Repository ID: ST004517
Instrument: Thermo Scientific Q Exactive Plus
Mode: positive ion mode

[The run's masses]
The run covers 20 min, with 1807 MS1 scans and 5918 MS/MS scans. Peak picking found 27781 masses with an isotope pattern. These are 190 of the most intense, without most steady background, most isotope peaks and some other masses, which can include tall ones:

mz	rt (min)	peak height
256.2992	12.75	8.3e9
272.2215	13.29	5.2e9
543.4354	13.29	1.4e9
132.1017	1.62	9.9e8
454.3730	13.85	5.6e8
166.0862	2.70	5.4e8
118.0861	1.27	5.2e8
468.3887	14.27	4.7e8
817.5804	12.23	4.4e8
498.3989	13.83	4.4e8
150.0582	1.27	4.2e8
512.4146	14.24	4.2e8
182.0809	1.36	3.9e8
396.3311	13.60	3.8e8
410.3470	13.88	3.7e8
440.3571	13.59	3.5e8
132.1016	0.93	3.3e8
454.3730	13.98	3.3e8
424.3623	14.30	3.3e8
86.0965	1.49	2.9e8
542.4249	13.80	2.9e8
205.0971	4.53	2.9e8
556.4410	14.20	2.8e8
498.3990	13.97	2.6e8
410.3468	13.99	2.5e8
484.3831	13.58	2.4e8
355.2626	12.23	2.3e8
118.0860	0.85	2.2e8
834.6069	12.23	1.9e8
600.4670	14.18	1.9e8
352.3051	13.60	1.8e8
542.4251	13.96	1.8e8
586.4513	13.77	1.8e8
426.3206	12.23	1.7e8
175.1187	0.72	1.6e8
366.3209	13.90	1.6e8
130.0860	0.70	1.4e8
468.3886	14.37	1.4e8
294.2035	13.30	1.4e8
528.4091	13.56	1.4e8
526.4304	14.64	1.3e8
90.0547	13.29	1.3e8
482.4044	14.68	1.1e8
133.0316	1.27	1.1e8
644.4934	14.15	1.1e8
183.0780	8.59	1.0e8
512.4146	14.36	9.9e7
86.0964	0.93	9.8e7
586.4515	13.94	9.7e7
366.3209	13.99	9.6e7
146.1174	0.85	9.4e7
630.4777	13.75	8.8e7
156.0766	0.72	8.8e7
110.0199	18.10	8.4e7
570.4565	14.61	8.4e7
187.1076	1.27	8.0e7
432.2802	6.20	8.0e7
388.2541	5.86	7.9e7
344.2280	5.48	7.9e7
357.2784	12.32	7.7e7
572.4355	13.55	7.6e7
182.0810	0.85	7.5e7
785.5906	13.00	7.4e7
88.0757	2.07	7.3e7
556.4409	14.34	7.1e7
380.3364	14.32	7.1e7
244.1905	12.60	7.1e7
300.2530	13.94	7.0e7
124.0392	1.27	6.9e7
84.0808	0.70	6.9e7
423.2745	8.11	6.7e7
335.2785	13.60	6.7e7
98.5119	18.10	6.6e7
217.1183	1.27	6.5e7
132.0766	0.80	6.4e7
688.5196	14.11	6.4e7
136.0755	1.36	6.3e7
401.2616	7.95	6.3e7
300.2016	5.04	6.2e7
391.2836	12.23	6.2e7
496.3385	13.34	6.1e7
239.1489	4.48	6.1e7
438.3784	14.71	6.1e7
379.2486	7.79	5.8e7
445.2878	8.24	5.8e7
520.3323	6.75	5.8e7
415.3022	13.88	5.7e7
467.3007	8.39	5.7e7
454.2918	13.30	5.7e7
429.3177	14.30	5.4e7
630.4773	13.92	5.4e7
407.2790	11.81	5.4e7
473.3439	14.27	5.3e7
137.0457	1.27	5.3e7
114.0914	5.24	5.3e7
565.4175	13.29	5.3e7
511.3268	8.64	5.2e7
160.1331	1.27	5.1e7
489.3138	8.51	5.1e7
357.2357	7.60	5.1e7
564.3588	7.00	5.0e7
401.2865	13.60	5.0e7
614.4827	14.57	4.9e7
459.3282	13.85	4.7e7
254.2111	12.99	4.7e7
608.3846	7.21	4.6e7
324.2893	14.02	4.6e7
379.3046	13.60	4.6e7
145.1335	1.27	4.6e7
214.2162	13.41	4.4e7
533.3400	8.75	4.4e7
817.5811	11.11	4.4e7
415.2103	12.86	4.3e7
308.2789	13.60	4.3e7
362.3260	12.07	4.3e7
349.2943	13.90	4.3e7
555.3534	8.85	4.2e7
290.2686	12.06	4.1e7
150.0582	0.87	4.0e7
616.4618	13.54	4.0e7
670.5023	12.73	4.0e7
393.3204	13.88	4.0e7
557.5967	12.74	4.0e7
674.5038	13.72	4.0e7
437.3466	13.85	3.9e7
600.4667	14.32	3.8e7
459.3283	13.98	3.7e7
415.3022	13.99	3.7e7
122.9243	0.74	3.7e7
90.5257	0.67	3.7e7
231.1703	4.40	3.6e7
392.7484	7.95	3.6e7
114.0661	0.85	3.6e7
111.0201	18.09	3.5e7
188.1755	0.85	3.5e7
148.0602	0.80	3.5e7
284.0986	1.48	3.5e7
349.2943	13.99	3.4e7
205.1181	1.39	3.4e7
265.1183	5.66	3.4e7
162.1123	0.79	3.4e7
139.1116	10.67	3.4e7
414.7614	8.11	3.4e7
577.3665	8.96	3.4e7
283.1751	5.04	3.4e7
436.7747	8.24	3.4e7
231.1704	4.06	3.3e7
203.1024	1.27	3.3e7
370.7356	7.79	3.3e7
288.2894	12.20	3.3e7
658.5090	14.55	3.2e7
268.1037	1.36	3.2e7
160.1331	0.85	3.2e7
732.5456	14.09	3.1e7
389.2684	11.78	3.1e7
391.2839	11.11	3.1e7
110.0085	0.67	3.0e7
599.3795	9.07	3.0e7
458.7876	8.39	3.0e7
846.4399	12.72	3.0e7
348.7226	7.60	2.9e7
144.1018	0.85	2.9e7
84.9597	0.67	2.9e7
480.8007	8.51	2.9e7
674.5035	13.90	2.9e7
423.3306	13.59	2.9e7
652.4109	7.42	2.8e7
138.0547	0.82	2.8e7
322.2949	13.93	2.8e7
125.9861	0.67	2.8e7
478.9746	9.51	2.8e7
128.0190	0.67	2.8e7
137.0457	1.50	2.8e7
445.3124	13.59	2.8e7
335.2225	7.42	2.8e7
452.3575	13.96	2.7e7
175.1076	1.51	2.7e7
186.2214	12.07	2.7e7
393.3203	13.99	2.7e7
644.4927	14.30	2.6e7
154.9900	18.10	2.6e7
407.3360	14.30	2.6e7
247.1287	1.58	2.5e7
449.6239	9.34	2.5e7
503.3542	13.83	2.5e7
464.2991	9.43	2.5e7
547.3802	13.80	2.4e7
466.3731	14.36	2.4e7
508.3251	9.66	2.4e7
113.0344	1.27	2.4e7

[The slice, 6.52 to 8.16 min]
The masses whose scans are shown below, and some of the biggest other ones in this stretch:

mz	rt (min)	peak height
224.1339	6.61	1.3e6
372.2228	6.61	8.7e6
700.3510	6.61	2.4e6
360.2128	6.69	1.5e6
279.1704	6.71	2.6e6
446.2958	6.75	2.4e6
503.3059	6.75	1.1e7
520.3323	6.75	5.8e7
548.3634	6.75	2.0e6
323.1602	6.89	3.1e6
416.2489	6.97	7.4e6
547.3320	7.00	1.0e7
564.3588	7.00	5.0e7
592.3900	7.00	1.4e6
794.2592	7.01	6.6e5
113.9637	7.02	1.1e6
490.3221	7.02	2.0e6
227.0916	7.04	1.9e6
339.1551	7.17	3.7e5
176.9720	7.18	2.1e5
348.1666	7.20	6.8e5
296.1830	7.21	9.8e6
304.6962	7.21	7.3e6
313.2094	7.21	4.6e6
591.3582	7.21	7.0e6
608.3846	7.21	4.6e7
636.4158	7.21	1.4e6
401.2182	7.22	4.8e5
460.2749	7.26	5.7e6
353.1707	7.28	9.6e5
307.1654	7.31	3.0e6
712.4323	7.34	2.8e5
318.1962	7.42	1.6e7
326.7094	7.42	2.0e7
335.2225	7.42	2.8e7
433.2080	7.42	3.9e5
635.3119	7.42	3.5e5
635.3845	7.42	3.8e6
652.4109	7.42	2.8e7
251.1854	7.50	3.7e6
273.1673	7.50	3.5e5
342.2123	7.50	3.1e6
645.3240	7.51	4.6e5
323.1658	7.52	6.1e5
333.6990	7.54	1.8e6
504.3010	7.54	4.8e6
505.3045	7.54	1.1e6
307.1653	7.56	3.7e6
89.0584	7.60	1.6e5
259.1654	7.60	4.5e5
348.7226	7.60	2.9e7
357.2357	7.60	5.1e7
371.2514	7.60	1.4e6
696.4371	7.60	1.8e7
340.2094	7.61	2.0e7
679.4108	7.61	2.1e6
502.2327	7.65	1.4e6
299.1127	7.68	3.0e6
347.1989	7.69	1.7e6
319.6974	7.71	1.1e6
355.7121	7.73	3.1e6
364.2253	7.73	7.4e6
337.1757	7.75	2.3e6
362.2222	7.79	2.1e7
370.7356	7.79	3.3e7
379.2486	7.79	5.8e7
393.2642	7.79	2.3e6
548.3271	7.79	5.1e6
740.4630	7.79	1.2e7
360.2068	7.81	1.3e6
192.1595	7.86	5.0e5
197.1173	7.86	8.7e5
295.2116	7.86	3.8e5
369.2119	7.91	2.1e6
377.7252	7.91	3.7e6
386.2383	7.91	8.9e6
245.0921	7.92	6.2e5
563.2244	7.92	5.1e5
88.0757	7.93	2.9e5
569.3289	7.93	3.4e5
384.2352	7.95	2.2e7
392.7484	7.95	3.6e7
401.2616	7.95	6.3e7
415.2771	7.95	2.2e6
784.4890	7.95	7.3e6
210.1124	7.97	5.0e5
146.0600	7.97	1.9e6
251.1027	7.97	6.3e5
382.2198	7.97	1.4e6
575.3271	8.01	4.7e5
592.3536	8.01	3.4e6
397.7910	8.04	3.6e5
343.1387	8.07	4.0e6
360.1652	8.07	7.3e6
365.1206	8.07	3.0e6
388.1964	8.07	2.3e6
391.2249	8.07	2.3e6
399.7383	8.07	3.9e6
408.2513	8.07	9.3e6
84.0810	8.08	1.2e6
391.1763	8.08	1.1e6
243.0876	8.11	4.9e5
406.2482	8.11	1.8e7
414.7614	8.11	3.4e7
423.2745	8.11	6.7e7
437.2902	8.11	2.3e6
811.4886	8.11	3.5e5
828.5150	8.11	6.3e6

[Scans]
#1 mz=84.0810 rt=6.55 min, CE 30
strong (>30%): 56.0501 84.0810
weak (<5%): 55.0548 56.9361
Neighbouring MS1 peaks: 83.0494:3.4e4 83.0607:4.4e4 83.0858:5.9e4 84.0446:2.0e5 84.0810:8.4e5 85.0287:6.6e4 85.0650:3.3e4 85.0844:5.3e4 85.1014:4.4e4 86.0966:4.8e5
Ion C5H10N+, likely [M+H]+ of C5H9N; structure open.
Candidates for C5H9N [M+H]+, with the chance of each: Pentanenitrile, CCCCC#N, p=37% | 2-Methylbutyronitrile, CCC(C)C#N, p=14% | 2-ethyl-3-methyl-2H-azirine, CCC1N=C1C, p=7% | none of these, p=42%
Peaks: 84.0810 C5H10N+ precursor | 56.0501 C3H6N+ (loss of C2H4) | 55.0548 C4H7+ (loss of CH3N)

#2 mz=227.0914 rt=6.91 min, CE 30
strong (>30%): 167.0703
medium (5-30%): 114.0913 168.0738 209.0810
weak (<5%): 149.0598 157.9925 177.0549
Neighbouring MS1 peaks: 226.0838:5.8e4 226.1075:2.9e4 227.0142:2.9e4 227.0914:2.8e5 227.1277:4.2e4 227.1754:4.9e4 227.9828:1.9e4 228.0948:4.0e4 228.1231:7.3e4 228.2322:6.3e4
Ion C11H15O5+, likely [M+H]+ of C11H14O5; structure open.
Peaks: 209.0810 C11H13O4+ (loss of H2O) | 177.0549 C10H9O3+ | 167.0703 C9H11O3+ (loss of C2H4O2)

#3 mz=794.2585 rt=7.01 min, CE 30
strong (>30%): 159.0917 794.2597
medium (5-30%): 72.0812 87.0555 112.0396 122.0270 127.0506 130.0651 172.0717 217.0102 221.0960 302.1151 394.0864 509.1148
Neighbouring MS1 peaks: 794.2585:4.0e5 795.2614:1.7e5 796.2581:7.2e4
Fragments with one fitting formula: 172.0717 C6H10N3O3+, 159.0917 C10H11N2+, 130.0651 C9H8N+, 127.0506 C5H7N2O2+, 112.0396 C5H6NO2+, 87.0555 C3H7N2O+, 72.0812 C4H10N+. Possible markers: 159.0917 (tryptophan immonium), 130.0651 (indole methylene).

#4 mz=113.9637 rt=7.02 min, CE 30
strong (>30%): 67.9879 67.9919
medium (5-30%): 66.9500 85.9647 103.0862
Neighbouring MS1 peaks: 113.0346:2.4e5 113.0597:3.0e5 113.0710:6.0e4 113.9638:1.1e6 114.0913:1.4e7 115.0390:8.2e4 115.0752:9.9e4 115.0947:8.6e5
Likely inorganic or metal-containing ion. The spectrum may be mixed.

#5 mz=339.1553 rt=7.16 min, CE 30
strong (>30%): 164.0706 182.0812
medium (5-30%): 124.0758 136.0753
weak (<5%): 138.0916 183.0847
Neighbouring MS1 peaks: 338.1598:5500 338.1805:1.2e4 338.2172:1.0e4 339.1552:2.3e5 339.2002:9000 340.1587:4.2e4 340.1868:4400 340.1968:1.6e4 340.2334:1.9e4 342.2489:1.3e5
Formula candidates: C16H23N2O6+ 0.86. Top candidate: [M+H]+ of C16H22N2O6. Under C16H23N2O6+: fragments: 182.0812 C9H12NO3+, 164.0706 C9H10NO2+, 136.0753 C8H10NO+, 124.0758 C7H10NO+. Losses from the precursor: C8H13NO5 to 136.0753.

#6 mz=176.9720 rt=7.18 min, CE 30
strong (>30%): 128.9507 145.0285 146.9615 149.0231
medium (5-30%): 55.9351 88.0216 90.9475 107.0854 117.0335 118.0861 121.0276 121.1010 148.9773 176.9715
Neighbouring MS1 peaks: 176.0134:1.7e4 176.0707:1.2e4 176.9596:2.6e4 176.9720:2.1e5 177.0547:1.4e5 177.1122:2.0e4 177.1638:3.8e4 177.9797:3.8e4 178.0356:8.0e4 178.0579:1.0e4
Likely inorganic or metal-containing ion. A better scan would help confirm this. The spectrum may be mixed.

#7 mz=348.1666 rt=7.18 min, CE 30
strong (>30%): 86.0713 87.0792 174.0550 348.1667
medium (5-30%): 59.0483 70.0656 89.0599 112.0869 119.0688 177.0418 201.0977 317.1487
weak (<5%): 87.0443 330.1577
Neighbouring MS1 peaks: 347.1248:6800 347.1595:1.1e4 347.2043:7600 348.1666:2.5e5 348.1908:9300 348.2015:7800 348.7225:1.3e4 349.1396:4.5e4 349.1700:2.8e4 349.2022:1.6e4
Formula candidates: C16H22N5O4+ 0.87. Top candidate: [M+H]+ of C16H21N5O4. Under C16H22N5O4+: assigned product ions: 201.0977 C7H13N4O3+, 174.0550 C10H8NO2+, 112.0869 C5H10N3+, 87.0443 C4H7O2+, 86.0713 C3H8N3+, 70.0656 C4H8N+, 59.0483 C3H7O+.

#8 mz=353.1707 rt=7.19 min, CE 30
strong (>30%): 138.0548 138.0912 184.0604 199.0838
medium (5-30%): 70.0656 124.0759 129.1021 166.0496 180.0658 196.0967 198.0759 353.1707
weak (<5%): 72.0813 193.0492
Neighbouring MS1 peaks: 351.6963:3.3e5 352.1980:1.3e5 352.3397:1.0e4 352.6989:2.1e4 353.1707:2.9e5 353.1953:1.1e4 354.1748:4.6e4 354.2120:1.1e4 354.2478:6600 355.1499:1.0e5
Formula candidates: C17H25N2O6+ 0.85. Top candidate: [M+H]+ of C17H24N2O6. Under C17H25N2O6+: fragments: 198.0759 C9H12NO4+, 196.0967 C10H14NO3+, 184.0604 C8H10NO4+, 180.0658 C9H10NO3+, 166.0496 C8H8NO3+, 138.0912 C8H12NO+, 138.0548 C7H8NO2+, 129.1021 C6H13N2O+, 124.0759 C7H10NO+, 72.0813 C4H10N+, 70.0656 C4H8N+.

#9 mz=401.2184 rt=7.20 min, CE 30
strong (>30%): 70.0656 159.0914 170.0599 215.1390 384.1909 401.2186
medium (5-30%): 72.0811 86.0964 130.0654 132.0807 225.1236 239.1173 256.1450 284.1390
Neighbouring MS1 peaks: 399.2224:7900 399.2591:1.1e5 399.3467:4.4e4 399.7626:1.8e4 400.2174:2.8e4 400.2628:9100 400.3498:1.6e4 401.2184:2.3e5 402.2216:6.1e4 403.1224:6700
Likely CC(C)C(NC(=O)C1CCCN1C(=O)C(N)Cc1c[nH]c2ccccc12)C(=O)O or a close isomer (C21H28N4O4, [M+H]+). Class: Carboxylic acids and derivatives.
Peaks: 401.2186 C21H29N4O4+ precursor | 384.1909 C21H26N3O4+ (loss of NH3) | 284.1390 C16H18N3O2+ | 256.1450 C15H18N3O+ | 239.1173 C15H15N2O+ | 225.1236 C11H17N2O3+ | 215.1390 C10H19N2O3+ | 170.0599 C11H8NO+ | 159.0914 C10H11N2+ | 132.0807 C9H10N+ | 130.0654 C9H8N+ | 86.0964 C5H12N+ | 72.0811 C4H10N+ | 70.0656 C4H8N+

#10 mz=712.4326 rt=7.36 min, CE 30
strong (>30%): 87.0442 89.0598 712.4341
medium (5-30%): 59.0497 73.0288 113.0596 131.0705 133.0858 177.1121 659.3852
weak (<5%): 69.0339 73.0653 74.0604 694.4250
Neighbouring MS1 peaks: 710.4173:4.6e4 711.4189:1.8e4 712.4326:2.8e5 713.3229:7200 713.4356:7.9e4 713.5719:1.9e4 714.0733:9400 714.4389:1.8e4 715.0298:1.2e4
Fragments with one fitting formula: 133.0858 C6H13O3+, 131.0705 C6H11O3+, 113.0596 C6H9O2+, 89.0598 C4H9O2+, 87.0442 C4H7O2+, 73.0288 C3H5O2+, 59.0497 C3H7O+. Possible markers: 133.0858 (polyethylene glycol unit), 89.0598 (polyethylene glycol unit).

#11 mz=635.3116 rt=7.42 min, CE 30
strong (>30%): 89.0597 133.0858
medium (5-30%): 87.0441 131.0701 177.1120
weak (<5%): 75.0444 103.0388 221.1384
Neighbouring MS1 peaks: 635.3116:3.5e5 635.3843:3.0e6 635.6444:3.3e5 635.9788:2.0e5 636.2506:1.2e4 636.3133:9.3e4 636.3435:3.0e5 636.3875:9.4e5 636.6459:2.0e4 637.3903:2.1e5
Ion C26H51O17+, likely [M+H]+ of C26H50O17; structure open. Class: Organooxygen compounds. The spectrum may be mixed.
Candidates for C26H50O17 [M+H]+, with the chance of each: O=C(O)C1OC(OCCOCCOCCOCCOCCOCCOCCOCCOCCOCCO)C(O)C(O)C1O (in silico), p=10% | O=CC(O)C(O)C(O)C(O)C(=O)OCCOCCOCCOCCOCCOCCOCCOCCOCCOCCO (in silico), p=3% | none of these, p=87%
Peaks: 221.1384 C10H21O5+ | 177.1120 C8H17O4+ | 133.0858 C6H13O3+ | 131.0701 C6H11O3+ | 89.0597 C4H9O2+ | 87.0441 C4H7O2+

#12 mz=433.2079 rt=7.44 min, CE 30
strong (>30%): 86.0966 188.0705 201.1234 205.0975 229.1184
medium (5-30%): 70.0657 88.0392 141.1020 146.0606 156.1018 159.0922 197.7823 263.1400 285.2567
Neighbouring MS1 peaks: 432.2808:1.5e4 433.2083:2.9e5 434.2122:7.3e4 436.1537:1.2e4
Tentatively CCC(C)C(N)C(=O)NC(CC(=O)O)C(=O)NC(Cc1c[nH]c2ccccc12)C(=O)O or a related isomer (C21H28N4O6, [M+H]+). Class: Polypeptides.
Peaks: 263.1400 C14H19N2O3+ | 229.1184 C10H17N2O4+ | 205.0975 C11H13N2O2+ | 201.1234 C9H17N2O3+ | 188.0705 C11H10NO2+ | 159.0922 C10H11N2+ | 156.1018 C8H14NO2+ | 146.0606 C9H8NO+ | 141.1020 C7H13N2O+ | 88.0392 C3H6NO2+ | 86.0966 C5H12N+ | 70.0657 C4H8N+

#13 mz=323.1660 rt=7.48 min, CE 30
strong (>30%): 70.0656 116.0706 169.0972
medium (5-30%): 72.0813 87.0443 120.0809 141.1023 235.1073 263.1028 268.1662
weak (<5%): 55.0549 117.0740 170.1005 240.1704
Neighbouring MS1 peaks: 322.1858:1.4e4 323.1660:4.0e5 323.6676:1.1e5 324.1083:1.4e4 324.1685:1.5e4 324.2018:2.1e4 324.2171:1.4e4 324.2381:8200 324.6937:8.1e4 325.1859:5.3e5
Fragments with one fitting formula: 120.0809 C8H10N+, 116.0706 C5H10NO2+, 87.0443 C4H7O2+, 72.0813 C4H10N+, 70.0656 C4H8N+. Possible markers: 70.0656 (proline immonium).

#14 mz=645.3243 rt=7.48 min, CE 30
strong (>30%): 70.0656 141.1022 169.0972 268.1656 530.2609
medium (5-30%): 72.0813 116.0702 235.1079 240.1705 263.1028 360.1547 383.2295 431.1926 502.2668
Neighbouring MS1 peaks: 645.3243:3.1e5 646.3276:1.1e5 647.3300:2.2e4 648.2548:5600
Tentative composition C31H45N6O9+.
Peaks: 530.2609 C26H36N5O7+ | 502.2668 C25H36N5O6+ | 431.1926 C21H27N4O6+ | 383.2295 C18H31N4O5+ | 360.1547 C18H22N3O5+ | 268.1656 C13H22N3O3+ | 240.1705 C12H22N3O2+ | 235.1079 C12H15N2O3+ | 169.0972 C8H13N2O2+ | 141.1022 C7H13N2O+ | 116.0702 C5H10NO2+ | 72.0813 C4H10N+ | 70.0656 C4H8N+

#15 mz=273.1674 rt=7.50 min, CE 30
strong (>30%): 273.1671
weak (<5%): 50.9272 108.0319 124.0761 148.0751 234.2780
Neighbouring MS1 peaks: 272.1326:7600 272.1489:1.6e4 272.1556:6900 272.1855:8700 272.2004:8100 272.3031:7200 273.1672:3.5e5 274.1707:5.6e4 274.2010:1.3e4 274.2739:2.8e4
Ion formula C12H26NaO5+; adduct and structure open. Another ion of the same compound would help confirm this.

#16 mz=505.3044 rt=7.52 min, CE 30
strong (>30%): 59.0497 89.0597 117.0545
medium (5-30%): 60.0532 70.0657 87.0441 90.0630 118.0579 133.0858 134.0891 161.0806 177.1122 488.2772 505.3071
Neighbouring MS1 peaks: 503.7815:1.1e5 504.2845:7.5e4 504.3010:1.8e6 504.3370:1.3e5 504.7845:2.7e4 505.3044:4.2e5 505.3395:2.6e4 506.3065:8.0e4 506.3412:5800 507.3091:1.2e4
Ion C21H46NO12+, likely [M+NH4]+ of C21H42O12; structure open. Class: Carboxylic acids and derivatives. What was isolated is the M+1 isotope of that ion.

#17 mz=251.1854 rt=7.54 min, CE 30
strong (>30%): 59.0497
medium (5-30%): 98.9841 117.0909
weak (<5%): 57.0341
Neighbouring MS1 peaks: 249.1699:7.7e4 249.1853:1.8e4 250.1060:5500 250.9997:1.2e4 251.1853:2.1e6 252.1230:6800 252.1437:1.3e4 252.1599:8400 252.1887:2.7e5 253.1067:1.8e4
Tentatively Tetrapropylene glycol, CC(O)COC(C)COC(C)COC(C)CO (C12H26O5, [M+H]+). Class: Organooxygen compounds.
Candidates for C12H26O5 [M+H]+, with the chance of each: Tetrapropylene glycol, CC(O)COC(C)COC(C)COC(C)CO, p=54% | CC(O)COCC(C)OC(C)COCC(C)O, p=7% | 1-[2-[2-(2-hydroxypropoxy)propoxy]propoxy]propan-2-ol, CC(O)COCC(C)OCC(C)OCC(C)O, p=6% | 3-[3-[3-(3-hydroxypropoxy)propoxy]propoxy]propan-1-ol, OCCCOCCCOCCCOCCCO, p=4% | none of these, p=29%
Peaks: 117.0909 C6H13O2+ | 59.0497 C3H7O+ | 57.0341 C3H5O+

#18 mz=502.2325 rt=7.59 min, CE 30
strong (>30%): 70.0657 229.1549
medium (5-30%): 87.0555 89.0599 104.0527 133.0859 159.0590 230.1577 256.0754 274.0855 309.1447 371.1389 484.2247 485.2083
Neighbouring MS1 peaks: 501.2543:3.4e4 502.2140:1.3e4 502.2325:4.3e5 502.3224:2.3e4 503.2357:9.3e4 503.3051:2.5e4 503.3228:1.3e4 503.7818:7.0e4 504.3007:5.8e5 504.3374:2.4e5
Ion C21H36N5O7S+, likely [M+H]+ of C21H35N5O7S; structure open. Class: Polypeptides.
Peaks: 485.2083 C21H33N4O7S+ (loss of NH3) | 371.1389 C15H23N4O5S+ | 309.1447 C15H21N2O5+ | 229.1549 C11H21N2O3+ | 159.0590 C6H11N2OS+ | 133.0859 C6H13O3+ | 104.0527 C4H10NS+ | 89.0599 C4H9O2+ | 87.0555 C3H7N2O+ | 70.0657 C4H8N+

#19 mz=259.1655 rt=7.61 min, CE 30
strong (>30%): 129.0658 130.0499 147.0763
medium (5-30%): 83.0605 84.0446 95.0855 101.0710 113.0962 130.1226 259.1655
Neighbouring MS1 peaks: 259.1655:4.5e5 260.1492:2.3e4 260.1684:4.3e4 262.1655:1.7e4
Tentatively 4-methylhexanoylglutamine, CCC(C)CCC(=O)NC(CCC(N)=O)C(=O)O or a related isomer (C12H22N2O4, [M+H]+). Class: Carboxylic acids and derivatives.
Peaks: 259.1655 C12H23N2O4+ precursor | 147.0763 C5H11N2O3+ | 130.1226 C7H16NO+ | 130.0499 C5H8NO3+ | 129.0658 C5H9N2O2+ | 113.0962 C7H13O+ | 101.0710 C4H9N2O+ | 95.0855 C7H11+ | 84.0446 C4H6NO+ | 83.0605 C4H7N2+

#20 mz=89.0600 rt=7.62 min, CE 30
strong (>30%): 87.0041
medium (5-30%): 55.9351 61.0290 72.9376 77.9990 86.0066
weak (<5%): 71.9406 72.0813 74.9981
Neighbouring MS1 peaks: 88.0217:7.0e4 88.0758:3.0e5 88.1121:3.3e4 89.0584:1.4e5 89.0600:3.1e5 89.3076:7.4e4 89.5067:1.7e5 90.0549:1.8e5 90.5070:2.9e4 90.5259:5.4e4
Ion formula C4H9O2+; adduct and structure open. Possibly formed in the source. Some main peaks are unassigned, so the spectrum may be mixed. The spectrum may be mixed.

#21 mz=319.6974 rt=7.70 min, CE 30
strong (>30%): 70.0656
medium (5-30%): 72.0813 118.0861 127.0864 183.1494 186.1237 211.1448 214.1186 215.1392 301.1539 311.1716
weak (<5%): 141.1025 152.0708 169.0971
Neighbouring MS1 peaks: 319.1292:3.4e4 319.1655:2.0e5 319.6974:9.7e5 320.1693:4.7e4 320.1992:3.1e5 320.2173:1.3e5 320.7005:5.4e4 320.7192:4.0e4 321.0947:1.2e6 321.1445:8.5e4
Fragments with one fitting formula: 118.0861 C5H12NO2+, 72.0813 C4H10N+, 70.0656 C4H8N+. Possible markers: 70.0656 (proline immonium).

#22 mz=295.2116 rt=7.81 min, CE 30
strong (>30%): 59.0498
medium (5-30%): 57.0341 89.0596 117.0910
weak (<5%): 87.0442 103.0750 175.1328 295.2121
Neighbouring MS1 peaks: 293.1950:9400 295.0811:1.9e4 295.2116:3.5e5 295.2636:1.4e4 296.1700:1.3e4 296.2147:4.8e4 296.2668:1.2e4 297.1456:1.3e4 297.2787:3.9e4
Ion C14H31O6+, likely [M+H]+ of C14H30O6; structure open. Class: Organooxygen compounds.
Candidates for C14H30O6 [M+H]+, with the chance of each: COCCOCCCOCCCOCCOCCOC (in silico), p=8% | CC(O)COCC(C)OCCOC(C)COCC(C)O, p=6% | CC(O)COC(C)COCCOCC(C)OCC(C)O, p=5% | OCCCOCCCOCCCOCCOCCCO (in silico), p=3% | none of these, p=78%
Peaks: 295.2121 C14H31O6+ precursor | 175.1328 C9H19O3+ | 117.0910 C6H13O2+ | 103.0750 C5H11O2+ | 89.0596 C4H9O2+ | 87.0442 C4H7O2+ | 59.0498 C3H7O+ | 57.0341 C3H5O+

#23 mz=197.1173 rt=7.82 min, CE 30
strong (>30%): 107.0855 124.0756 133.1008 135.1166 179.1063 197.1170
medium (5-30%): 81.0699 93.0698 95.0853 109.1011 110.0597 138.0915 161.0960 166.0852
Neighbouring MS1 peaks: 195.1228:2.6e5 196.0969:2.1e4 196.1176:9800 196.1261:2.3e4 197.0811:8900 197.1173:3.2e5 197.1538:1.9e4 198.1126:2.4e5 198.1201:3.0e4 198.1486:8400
Likely Loliolide, CC1(C)CC(O)CC2(C)OC(=O)C=C12 (C11H16O3, [M+H]+). Class: Benzofurans.
Candidates for C11H16O3 [M+H]+, with the chance of each: Loliolide, CC1(C)CC(O)CC2(C)OC(=O)C=C12, p=82% | none of these, p=18%
Peaks: 197.1170 C11H17O3+ precursor | 179.1063 C11H15O2+ (loss of H2O) | 161.0960 C11H13O+ (loss of 2 H2O) | 135.1166 C10H15+ (loss of CH2O3) | 133.1008 C10H13+ (loss of CH2O2 + H2O) | 109.1011 C8H13+ (loss of C3H4O3) | 107.0855 C8H11+ (loss of C3H6O3) | 95.0853 C7H11+ | 93.0698 C7H9+ | 81.0699 C6H9+

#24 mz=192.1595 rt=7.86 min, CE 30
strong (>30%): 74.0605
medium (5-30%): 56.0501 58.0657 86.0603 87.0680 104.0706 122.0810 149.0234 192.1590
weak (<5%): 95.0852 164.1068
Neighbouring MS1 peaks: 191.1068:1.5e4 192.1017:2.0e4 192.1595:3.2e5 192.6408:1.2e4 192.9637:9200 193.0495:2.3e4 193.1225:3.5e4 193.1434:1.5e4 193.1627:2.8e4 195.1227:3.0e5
Tentative composition C9H22NO3+.
Peaks: 192.1590 C9H22NO3+ precursor | 122.0810 C4H12NO3+ (loss of C5H10) | 104.0706 C4H10NO2+ (loss of C5H12O) | 86.0603 C4H8NO+ | 74.0605 C3H8NO+ | 58.0657 C3H8N+ | 56.0501 C3H6N+

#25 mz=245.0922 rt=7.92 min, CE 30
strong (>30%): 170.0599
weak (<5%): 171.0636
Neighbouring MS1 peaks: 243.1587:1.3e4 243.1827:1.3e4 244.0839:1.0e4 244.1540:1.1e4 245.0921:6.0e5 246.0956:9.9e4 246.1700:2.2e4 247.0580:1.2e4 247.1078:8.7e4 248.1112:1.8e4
Ion C13H13N2O3+, likely [M+H]+ of C13H12N2O3; structure open. Class: Carboxylic acids and derivatives.
Peaks: 170.0599 C11H8NO+ (loss of C2H5NO2)

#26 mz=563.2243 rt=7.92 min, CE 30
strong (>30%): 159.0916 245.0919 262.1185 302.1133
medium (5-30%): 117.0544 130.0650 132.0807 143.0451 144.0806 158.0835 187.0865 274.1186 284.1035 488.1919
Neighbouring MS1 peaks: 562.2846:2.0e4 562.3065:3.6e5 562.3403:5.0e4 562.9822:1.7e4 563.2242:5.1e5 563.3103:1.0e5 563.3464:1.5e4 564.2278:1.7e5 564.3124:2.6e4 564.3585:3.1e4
Ion C28H31N6O7+, likely [M+H]+ of C28H30N6O7; structure open. Class: Polypeptides.
Candidates for C28H30N6O7 [M+H]+, with the chance of each: NC(CC(=O)O)C(=O)NC(Cc1c[nH]c2ccccc12)C(=O)NC(Cc1c[nH]c2ccccc12)C(=O)NCC(=O)O (in silico), p=14% | NC(Cc1c[nH]c2ccccc12)C(=O)NC(CC(=O)O)C(=O)NC(Cc1c[nH]c2ccccc12)C(=O)NCC(=O)O (in silico), p=11% | none of these, p=75%
Peaks: 488.1919 C26H26N5O5+ (loss of C2H5NO2) | 302.1133 C15H16N3O4+ | 284.1035 C15H14N3O3+ | 274.1186 C14H16N3O3+ | 262.1185 C13H16N3O3+ | 245.0919 C13H13N2O3+ | 187.0865 C11H11N2O+ | 159.0916 C10H11N2+ | 144.0806 C10H10N+ | 143.0451 C5H7N2O3+ | 132.0807 C9H10N+ | 130.0650 C9H8N+ | 117.0544 C5H9O3+

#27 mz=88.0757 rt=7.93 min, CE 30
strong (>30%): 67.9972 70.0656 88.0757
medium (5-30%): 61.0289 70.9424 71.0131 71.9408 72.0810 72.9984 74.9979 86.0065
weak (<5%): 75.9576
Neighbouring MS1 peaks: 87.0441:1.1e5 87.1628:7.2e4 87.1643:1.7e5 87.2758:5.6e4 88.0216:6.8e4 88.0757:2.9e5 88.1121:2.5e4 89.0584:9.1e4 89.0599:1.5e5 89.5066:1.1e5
Ion formula C4H10NO+; adduct and structure open. A better scan would help confirm this.

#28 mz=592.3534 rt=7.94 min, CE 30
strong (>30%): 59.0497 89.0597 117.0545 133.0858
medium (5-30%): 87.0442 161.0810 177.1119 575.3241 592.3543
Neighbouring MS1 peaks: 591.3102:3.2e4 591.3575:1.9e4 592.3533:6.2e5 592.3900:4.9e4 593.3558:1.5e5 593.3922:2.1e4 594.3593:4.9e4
Likely COC(=O)COCCOCCOCCOCCOCCOCCOCCOCCOCCOCCOCCO (C25H50O14, [M+NH4]+). Class: Carboxylic acids and derivatives.
Candidates for C25H50O14 [M+NH4]+, with the chance of each: COC(=O)COCCOCCOCCOCCOCCOCCOCCOCCOCCOCCOCCO, p=72% | none of these, p=28%
Peaks: 592.3543 C25H54NO14+ precursor | 177.1119 C8H17O4+ (piece *CCOCCOCCOCCO) | 161.0810 C7H13O4+ | 133.0858 C6H13O3+ (piece *CCOCCOCCO) | 117.0545 C5H9O3+ | 89.0597 C4H9O2+ (piece *CCOCCO) | 87.0442 C4H7O2+ | 59.0497 C3H7O+

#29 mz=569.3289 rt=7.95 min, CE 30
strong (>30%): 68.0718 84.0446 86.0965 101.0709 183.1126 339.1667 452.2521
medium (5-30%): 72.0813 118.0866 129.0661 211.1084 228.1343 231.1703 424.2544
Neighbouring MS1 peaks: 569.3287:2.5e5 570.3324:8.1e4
Ion C26H45N6O8+, likely [M+H]+ of C26H44N6O8; structure open. Class: Polypeptides.
Candidates for C26H44N6O8 [M+H]+, with the chance of each: CCC(C)C(NC(=O)C(CCC(N)=O)NC(=O)C(NC(=O)C1CCC(=O)N1)C(C)C)C(=O)NC(C(=O)O)C(C)C (in silico), p=6% | CC(C)CC(NC(=O)C(CCC(N)=O)NC(=O)C(NC(=O)C1CCC(=O)N1)C(C)C)C(=O)NC(C(=O)O)C(C)C (in silico), p=5% | none of these, p=89%
Peaks: 424.2544 C20H34N5O5+ | 339.1667 C15H23N4O5+ | 231.1703 C11H23N2O3+ | 228.1343 C10H18N3O3+ | 211.1084 C10H15N2O3+ | 183.1126 C9H15N2O2+ | 129.0661 C5H9N2O2+ | 118.0866 C5H12NO2+ | 101.0709 C4H9N2O+ | 86.0965 C5H12N+ | 84.0446 C4H6NO+ | 72.0813 C4H10N+

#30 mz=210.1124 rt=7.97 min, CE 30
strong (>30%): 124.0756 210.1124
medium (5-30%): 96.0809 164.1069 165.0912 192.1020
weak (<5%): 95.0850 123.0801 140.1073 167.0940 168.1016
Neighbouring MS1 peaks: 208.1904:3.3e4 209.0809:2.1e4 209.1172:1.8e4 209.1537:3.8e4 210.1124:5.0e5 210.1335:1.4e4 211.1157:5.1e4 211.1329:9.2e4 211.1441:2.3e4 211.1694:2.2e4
Ion C11H16NO3+, likely [M+H]+ of C11H15NO3; structure open.
Peaks: 210.1124 C11H16NO3+ precursor | 192.1020 C11H14NO2+ (loss of H2O) | 165.0912 C10H13O2+ (loss of CH3NO) | 164.1069 C10H14NO+ (loss of CH2O2) | 124.0756 C7H10NO+ (loss of C4H6O2) | 96.0809 C6H10N+ | 95.0850 C7H11+

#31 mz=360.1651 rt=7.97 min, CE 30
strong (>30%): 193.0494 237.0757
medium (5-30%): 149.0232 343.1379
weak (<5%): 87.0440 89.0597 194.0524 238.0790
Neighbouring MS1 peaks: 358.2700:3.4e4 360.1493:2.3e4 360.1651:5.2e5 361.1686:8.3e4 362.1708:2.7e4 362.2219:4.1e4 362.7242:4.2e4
Ion C16H26NO8+, likely [M+NH4]+ of C16H22O8; structure open. Class: Benzene and substituted derivatives.
Candidates for C16H22O8 [M+NH4]+, with the chance of each: O=C(OCCO)c1ccc(C(=O)OCCOCCOCCO)cc1, p=45% | bis[2-(2-hydroxyethoxy)ethyl] benzene-1,4-dicarboxylate, O=C(OCCOCCO)c1ccc(C(=O)OCCOCCO)cc1, p=22% | bis[2-(2-hydroxyethoxy)ethyl] benzene-1,2-dicarboxylate, O=C(OCCOCCO)c1ccccc1C(=O)OCCOCCO, p=7% | bis[2-(2-hydroxyethoxy)ethyl] benzene-1,3-dicarboxylate, O=C(OCCOCCO)c1cccc(C(=O)OCCOCCO)c1, p=5% | none of these, p=21%
Peaks: 343.1379 C16H23O8+ (loss of NH3) | 193.0494 C10H9O4+ | 149.0232 C8H5O3+

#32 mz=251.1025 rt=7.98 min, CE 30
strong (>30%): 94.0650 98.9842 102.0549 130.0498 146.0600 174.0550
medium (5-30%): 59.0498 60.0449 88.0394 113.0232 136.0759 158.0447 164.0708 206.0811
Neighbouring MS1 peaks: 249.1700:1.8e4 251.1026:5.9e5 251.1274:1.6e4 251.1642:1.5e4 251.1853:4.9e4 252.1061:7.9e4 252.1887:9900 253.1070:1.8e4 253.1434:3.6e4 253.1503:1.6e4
Tentatively methyl 4-(2-aminophenyl)-2-formamido-4-oxobutanoate, COC(=O)C(CC(=O)c1ccccc1N)NC=O or a related isomer (C12H14N2O4, [M+H]+). Class: Carboxylic acids and derivatives.
Candidates for C12H14N2O4 [M+H]+, with the chance of each: methyl 4-(2-aminophenyl)-2-formamido-4-oxobutanoate, COC(=O)C(CC(=O)c1ccccc1N)NC=O, p=34% | none of these, p=66%
Peaks: 206.0811 C11H12NO3+ (loss of CH3NO) | 174.0550 C10H8NO2+ (loss of C2H7NO2) | 164.0708 C9H10NO2+ (loss of C3H5NO2) | 158.0447 C6H8NO4+ (loss of C6H7N) | 146.0600 C9H8NO+ | 136.0759 C8H10NO+ | 130.0498 C5H8NO3+ | 113.0232 C5H5O3+ | 102.0549 C4H8NO2+ | 94.0650 C6H8N+ | 88.0394 C3H6NO2+ | 60.0449 C2H6NO+ | 59.0498 C3H7O+

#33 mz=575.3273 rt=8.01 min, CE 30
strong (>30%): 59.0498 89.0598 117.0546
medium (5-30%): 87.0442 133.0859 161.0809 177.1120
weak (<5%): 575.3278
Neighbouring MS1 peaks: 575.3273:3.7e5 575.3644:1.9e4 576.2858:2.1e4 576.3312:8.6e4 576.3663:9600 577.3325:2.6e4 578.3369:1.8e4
Comes out with scan 28, and the two masses fit one molecule, C25H50O14, as [M+NH4]+ there and [M+H]+ here. Tentatively COC(=O)COCCOCCOCCOCCOCCOCCOCCOCCOCCOCCOCCO (C25H50O14, [M+H]+). Class: Carboxylic acids and derivatives.
Candidates for C25H50O14 [M+H]+, with the chance of each: COC(=O)COCCOCCOCCOCCOCCOCCOCCOCCOCCOCCOCCO, p=68% | none of these, p=32%
Peaks: 575.3278 C25H51O14+ precursor | 177.1120 C8H17O4+ | 161.0809 C7H13O4+ | 133.0859 C6H13O3+ | 117.0546 C5H9O3+ | 89.0598 C4H9O2+ | 87.0442 C4H7O2+ | 59.0498 C3H7O+

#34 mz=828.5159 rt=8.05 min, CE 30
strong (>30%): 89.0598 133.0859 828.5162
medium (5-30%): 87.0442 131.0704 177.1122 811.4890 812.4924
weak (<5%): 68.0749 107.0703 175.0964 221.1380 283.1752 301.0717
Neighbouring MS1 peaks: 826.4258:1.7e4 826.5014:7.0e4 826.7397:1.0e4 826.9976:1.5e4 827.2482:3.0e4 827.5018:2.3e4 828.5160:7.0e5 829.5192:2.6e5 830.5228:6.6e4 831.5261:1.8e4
Tentatively OCCOCCOCCOCCOCCOCCOCCOCCOCCOCCOCCOCCOCCOCCOCCOCCOCCOCCO (C36H74O19, [M+NH4]+). Class: Organooxygen compounds.
Candidates for C36H74O19 [M+NH4]+, with the chance of each: OCCOCCOCCOCCOCCOCCOCCOCCOCCOCCOCCOCCOCCOCCOCCOCCOCCOCCO, p=68% | none of these, p=32%
Peaks: 828.5162 C36H78NO19+ precursor | 811.4890 C36H75O19+ (loss of NH3) | 221.1380 C10H21O5+ | 177.1122 C8H17O4+ | 175.0964 C8H15O4+ | 133.0859 C6H13O3+ | 131.0704 C6H11O3+ | 89.0598 C4H9O2+ | 87.0442 C4H7O2+

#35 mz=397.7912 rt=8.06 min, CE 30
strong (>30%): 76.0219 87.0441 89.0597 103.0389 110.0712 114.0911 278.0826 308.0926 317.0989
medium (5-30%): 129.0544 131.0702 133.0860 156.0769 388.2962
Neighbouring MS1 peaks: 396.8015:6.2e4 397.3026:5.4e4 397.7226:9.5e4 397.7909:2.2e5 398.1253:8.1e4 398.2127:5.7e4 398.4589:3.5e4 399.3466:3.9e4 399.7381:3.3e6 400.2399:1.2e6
Fragments with one fitting formula: 156.0769 C6H10N3O2+, 133.0860 C6H13O3+, 131.0702 C6H11O3+, 129.0544 C6H9O3+, 110.0712 C5H8N3+, 103.0389 C4H7O3+, 89.0597 C4H9O2+, 87.0441 C4H7O2+. Possible markers: 133.0860 (polyethylene glycol unit), 110.0712 (histidine immonium), 89.0597 (polyethylene glycol unit). The spectrum may be mixed.

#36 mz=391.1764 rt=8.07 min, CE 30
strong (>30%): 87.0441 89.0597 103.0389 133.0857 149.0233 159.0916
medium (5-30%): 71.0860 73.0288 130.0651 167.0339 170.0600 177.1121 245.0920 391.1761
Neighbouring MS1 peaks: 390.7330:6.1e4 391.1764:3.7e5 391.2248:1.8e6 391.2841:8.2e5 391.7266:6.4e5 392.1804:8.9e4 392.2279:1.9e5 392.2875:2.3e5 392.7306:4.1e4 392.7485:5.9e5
Likely H-trp-trp-oh, NC(Cc1c[nH]c2ccccc12)C(=O)NC(Cc1c[nH]c2ccccc12)C(=O)O or a close isomer (C22H22N4O3, [M+H]+). The spectrum may be mixed.
Peaks: 391.1761 C22H23N4O3+ precursor | 245.0920 C13H13N2O3+ | 170.0600 C11H8NO+ | 159.0916 C10H11N2+ | 149.0233 C8H5O3+ | 130.0651 C9H8N+ | 103.0389 C4H7O3+ | 87.0441 C4H7O2+ | 73.0288 C3H5O2+ | 71.0860 C5H11+

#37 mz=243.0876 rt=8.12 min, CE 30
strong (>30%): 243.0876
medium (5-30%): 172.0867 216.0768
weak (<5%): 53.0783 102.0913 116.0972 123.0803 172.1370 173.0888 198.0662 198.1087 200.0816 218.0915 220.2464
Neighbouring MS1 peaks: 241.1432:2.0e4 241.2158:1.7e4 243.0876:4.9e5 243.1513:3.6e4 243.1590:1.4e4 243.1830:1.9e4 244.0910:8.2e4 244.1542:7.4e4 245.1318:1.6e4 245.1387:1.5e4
Best structure, with high confidence: lumichrome, Cc1cc2nc3[nH]c(=O)[nH]c(=O)c3nc2cc1C (C12H10N4O2, [M+H]+). Class: Pteridines and derivatives.
Candidates for C12H10N4O2 [M+H]+, with the chance of each: lumichrome, Cc1cc2nc3[nH]c(=O)[nH]c(=O)c3nc2cc1C, p=92% | none of these, p=8%
Peaks: 243.0876 C12H11N4O2+ precursor | 216.0768 C11H10N3O2+ (loss of HCN) | 200.0816 C11H10N3O+ (loss of HNCO) | 198.0662 C11H8N3O+ (loss of CH3NO) | 172.0867 C10H10N3+ (loss of C2HNO2)

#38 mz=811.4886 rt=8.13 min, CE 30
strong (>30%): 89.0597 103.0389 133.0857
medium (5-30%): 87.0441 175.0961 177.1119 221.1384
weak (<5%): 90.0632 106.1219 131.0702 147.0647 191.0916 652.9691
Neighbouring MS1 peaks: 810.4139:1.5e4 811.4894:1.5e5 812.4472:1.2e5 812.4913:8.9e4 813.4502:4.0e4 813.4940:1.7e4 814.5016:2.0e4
Comes out with scan 34, and together they fit one molecule, C36H74O19, as [M+NH4]+ there and [M+H]+ here. So this ion is probably C36H75O19+.
Candidates for C36H74O19 [M+H]+, with the chance of each: OCCOCCOCCOCCOCCOCCOCCOCCOCCOCCOCCOCCOCCOCCOCCOCCOCCOCCO, p=44% | none of these, p=56%
Peaks: 221.1384 C10H21O5+ | 177.1119 C8H17O4+ | 175.0961 C8H15O4+ | 147.0647 C6H11O4+ | 133.0857 C6H13O3+ | 131.0702 C6H11O3+ | 103.0389 C4H7O3+ | 89.0597 C4H9O2+ | 87.0441 C4H7O2+

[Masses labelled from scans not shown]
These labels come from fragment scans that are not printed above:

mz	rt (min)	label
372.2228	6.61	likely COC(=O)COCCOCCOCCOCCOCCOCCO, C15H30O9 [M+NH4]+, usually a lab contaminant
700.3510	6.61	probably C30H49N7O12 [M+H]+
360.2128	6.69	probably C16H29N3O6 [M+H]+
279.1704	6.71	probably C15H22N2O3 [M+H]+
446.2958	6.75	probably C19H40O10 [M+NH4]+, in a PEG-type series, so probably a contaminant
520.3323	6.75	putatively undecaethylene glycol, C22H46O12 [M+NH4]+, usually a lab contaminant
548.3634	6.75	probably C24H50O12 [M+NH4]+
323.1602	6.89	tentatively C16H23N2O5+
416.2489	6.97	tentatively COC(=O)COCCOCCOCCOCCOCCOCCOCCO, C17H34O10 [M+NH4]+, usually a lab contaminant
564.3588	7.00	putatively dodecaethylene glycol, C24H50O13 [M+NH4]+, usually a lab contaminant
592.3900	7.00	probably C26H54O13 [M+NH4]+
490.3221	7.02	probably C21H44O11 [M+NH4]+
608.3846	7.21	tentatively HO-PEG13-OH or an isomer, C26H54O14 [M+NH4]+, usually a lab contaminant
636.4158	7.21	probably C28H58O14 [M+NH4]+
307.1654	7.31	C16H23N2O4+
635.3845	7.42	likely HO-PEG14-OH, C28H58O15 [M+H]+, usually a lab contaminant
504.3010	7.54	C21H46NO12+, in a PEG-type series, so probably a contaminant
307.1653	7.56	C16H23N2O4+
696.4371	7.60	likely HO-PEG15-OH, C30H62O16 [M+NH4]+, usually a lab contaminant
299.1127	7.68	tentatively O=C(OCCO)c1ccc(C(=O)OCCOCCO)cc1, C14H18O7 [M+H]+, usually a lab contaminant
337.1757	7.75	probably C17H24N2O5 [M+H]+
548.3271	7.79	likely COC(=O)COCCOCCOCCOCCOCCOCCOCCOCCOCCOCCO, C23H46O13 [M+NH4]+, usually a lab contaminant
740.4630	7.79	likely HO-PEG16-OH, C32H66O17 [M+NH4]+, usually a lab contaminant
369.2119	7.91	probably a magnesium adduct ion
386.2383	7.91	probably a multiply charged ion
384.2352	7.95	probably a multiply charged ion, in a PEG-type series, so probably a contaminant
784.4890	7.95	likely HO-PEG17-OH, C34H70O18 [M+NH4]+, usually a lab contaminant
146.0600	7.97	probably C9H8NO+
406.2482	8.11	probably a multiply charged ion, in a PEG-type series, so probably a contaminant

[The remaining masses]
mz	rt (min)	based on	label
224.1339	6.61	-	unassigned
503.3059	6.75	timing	probably [M+H]+ of the molecule that gives 520.3323 (putatively undecaethylene glycol), usually a lab contaminant
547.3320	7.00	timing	probably [M+H]+ of the molecule that gives 564.3588 (putatively dodecaethylene glycol), usually a lab contaminant
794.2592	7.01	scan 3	unassigned
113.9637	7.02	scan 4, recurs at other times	probably an inorganic or metal-containing ion (perhaps background, or a peak's tail)
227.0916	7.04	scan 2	probably C11H14O5 [M+H]+
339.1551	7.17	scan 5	unassigned
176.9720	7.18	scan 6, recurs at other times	probably an inorganic or metal-containing ion (perhaps background, or a peak's tail)
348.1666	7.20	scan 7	unassigned
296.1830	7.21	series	probably a PEG-type polymer or detergent, in a series 44.026 Da apart in neutral mass
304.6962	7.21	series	probably a PEG-type polymer or detergent, in a series 44.026 Da apart in neutral mass
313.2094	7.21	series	probably a PEG-type polymer or detergent, in a series 44.026 Da apart in neutral mass
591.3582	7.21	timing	probably [M+H]+ of the molecule that gives 608.3846 (tentatively HO-PEG13-OH or an isomer), usually a lab contaminant
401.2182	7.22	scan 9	likely CC(C)C(NC(=O)C1CCCN1C(=O)C(N)Cc1c[nH]c2ccccc12)C(=O)O or an isomer, C21H28N4O4 [M+H]+
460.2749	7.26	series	probably a PEG-type polymer or detergent, in a series 44.026 Da apart in neutral mass
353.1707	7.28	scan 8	unassigned
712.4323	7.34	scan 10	unassigned
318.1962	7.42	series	probably a PEG-type polymer or detergent, in a series 44.026 Da apart in neutral mass
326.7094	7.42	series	probably a PEG-type polymer or detergent, in a series 44.026 Da apart in neutral mass
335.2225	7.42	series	probably a PEG-type polymer or detergent, in a series 44.026 Da apart in neutral mass
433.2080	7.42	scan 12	tentatively CCC(C)C(N)C(=O)NC(CC(=O)O)C(=O)NC(Cc1c[nH]c2ccccc12)C(=O)O or an isomer, C21H28N4O6 [M+H]+
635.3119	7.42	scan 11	probably C26H50O17 [M+H]+ (the spectrum may be mixed)
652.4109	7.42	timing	probably [M+NH4]+ of the molecule that gives 635.3845 (likely HO-PEG14-OH), usually a lab contaminant
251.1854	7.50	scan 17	tentatively Tetrapropylene glycol, C12H26O5 [M+H]+, usually a lab contaminant
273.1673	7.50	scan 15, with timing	probably [M+Na]+ of the molecule that gives 251.1854 (tentatively Tetrapropylene glycol), usually a lab contaminant
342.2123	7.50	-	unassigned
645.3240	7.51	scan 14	tentatively C31H45N6O9+
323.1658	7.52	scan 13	unassigned
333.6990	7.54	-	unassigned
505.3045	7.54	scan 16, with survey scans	probably an isotope peak of 504.3010
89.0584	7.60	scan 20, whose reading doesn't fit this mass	unassigned
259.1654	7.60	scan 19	tentatively 4-methylhexanoylglutamine or an isomer, C12H22N2O4 [M+H]+
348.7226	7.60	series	probably a PEG-type polymer or detergent, in a series 44.026 Da apart in neutral mass
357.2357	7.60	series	probably a PEG-type polymer or detergent, in a series 44.026 Da apart in neutral mass
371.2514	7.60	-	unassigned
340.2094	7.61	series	probably a PEG-type polymer or detergent, in a series 44.026 Da apart in neutral mass
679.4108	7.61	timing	probably [M+H]+ of the molecule that gives 696.4371 (likely HO-PEG15-OH), usually a lab contaminant
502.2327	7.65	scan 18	probably C21H35N5O7S [M+H]+
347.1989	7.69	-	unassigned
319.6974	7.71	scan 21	unassigned
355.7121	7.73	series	probably a PEG-type polymer or detergent, in a series 44.026 Da apart in neutral mass
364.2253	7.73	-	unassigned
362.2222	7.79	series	probably a PEG-type polymer or detergent, in a series 44.026 Da apart in neutral mass
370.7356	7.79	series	probably a PEG-type polymer or detergent, in a series 44.026 Da apart in neutral mass
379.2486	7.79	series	probably a PEG-type polymer or detergent, in a series 44.026 Da apart in neutral mass
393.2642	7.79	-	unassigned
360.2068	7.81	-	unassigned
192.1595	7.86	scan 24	tentatively C9H22NO3+
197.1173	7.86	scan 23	likely Loliolide, C11H16O3 [M+H]+
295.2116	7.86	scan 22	probably C14H30O6 [M+H]+
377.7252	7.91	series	probably a PEG-type polymer or detergent, in a series 44.026 Da apart in neutral mass
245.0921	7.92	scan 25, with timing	C13H13N2O3+, probably an in-source fragment of the molecule that gives 563.2244 (C28H30N6O7)
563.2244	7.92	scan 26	probably C28H30N6O7 [M+H]+
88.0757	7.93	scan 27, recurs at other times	probably C4H10NO+ (perhaps background, or a peak's tail)
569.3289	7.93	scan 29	probably C26H44N6O8 [M+H]+
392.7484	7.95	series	probably a PEG-type polymer or detergent, in a series 44.026 Da apart in neutral mass
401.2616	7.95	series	probably a PEG-type polymer or detergent, in a series 44.026 Da apart in neutral mass
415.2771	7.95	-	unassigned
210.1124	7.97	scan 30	probably C11H15NO3 [M+H]+
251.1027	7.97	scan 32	tentatively methyl 4-(2-aminophenyl)-2-formamido-4-oxobutanoate or an isomer, C12H14N2O4 [M+H]+
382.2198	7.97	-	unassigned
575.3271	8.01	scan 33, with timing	probably [M+H]+ of the molecule that gives 592.3536 (likely COC(=O)COCCOCCOCCOCCOCCOCCOCCOCCOCCOCCOCCO), usually a lab contaminant
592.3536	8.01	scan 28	likely COC(=O)COCCOCCOCCOCCOCCOCCOCCOCCOCCOCCOCCO, C25H50O14 [M+NH4]+, usually a lab contaminant
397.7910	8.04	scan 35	unassigned
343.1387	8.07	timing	probably [M+H]+ of the molecule that gives 360.1652 (C16H22O8), in a PEG-type series, so probably a contaminant
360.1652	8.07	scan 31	probably C16H22O8 [M+NH4]+, in a PEG-type series, so probably a contaminant
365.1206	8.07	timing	probably [M+Na]+ of the molecule that gives 360.1652 (C16H22O8), in a PEG-type series, so probably a contaminant
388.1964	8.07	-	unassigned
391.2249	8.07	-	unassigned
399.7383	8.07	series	probably a PEG-type polymer or detergent, in a series 44.026 Da apart in neutral mass
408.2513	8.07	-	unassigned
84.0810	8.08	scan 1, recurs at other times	probably C5H9N [M+H]+ (perhaps background, or a peak's tail)
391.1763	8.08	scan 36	likely H-trp-trp-oh or an isomer, C22H22N4O3 [M+H]+ (the spectrum may be mixed)
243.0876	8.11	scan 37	lumichrome, C12H10N4O2 [M+H]+
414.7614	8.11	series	probably a PEG-type polymer or detergent, in a series 44.026 Da apart in neutral mass
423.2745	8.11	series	probably a PEG-type polymer or detergent, in a series 44.026 Da apart in neutral mass
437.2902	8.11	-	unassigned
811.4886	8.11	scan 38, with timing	probably [M+H]+ of the molecule that gives 828.5150 (C36H74O19), usually a lab contaminant
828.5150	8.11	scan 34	tentatively OCCOCCOCCOCCOCCOCCOCCOCCOCCOCCOCCOCCOCCOCCOCCOCCOCCOCCO, C36H74O19 [M+NH4]+, usually a lab contaminant

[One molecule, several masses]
- At 6.75 min, 2 masses probably come from one molecule, putatively undecaethylene glycol (C22H46O12), usually a lab contaminant: 520.3323 [M+NH4]+ and 503.3059 [M+H]+.
- At 7.00 min, 2 masses probably come from one molecule, putatively dodecaethylene glycol (C24H50O13), usually a lab contaminant: 564.3588 [M+NH4]+ and 547.3320 [M+H]+.
- At 7.21 min, 2 masses probably come from one molecule, tentatively HO-PEG13-OH or an isomer (C26H54O14), usually a lab contaminant: 608.3846 [M+NH4]+ and 591.3582 [M+H]+.
- At 7.42 min, 2 masses probably come from one molecule, likely HO-PEG14-OH (C28H58O15), usually a lab contaminant: 635.3845 [M+H]+ and 652.4109 [M+NH4]+.
- At 7.50 min, 2 masses probably come from one molecule, tentatively Tetrapropylene glycol (C12H26O5), usually a lab contaminant: 251.1854 [M+H]+ and 273.1673 [M+Na]+.
- At 7.60 min, 2 masses probably come from one molecule, likely HO-PEG15-OH (C30H62O16), usually a lab contaminant: 696.4371 [M+NH4]+ and 679.4108 [M+H]+.
- At 7.92 min, 2 masses probably come from one molecule, C28H30N6O7: 563.2244 [M+H]+ and 245.0921 fragment.
- At 8.01 min, 2 masses probably come from one molecule, likely COC(=O)COCCOCCOCCOCCOCCOCCOCCOCCOCCOCCOCCO (C25H50O14), usually a lab contaminant: 592.3536 [M+NH4]+ and 575.3271 [M+H]+.
- At 8.07 min, 3 masses probably come from one molecule, C16H22O8, in a PEG-type series, so probably a contaminant: 360.1652 [M+NH4]+, 343.1387 [M+H]+ and 365.1206 [M+Na]+.
- At 8.11 min, 2 masses probably come from one molecule, tentatively OCCOCCOCCOCCOCCOCCOCCOCCOCCOCCOCCOCCOCCOCCOCCOCCOCCOCCO (C36H74O19), usually a lab contaminant: 828.5150 [M+NH4]+ and 811.4886 [M+H]+.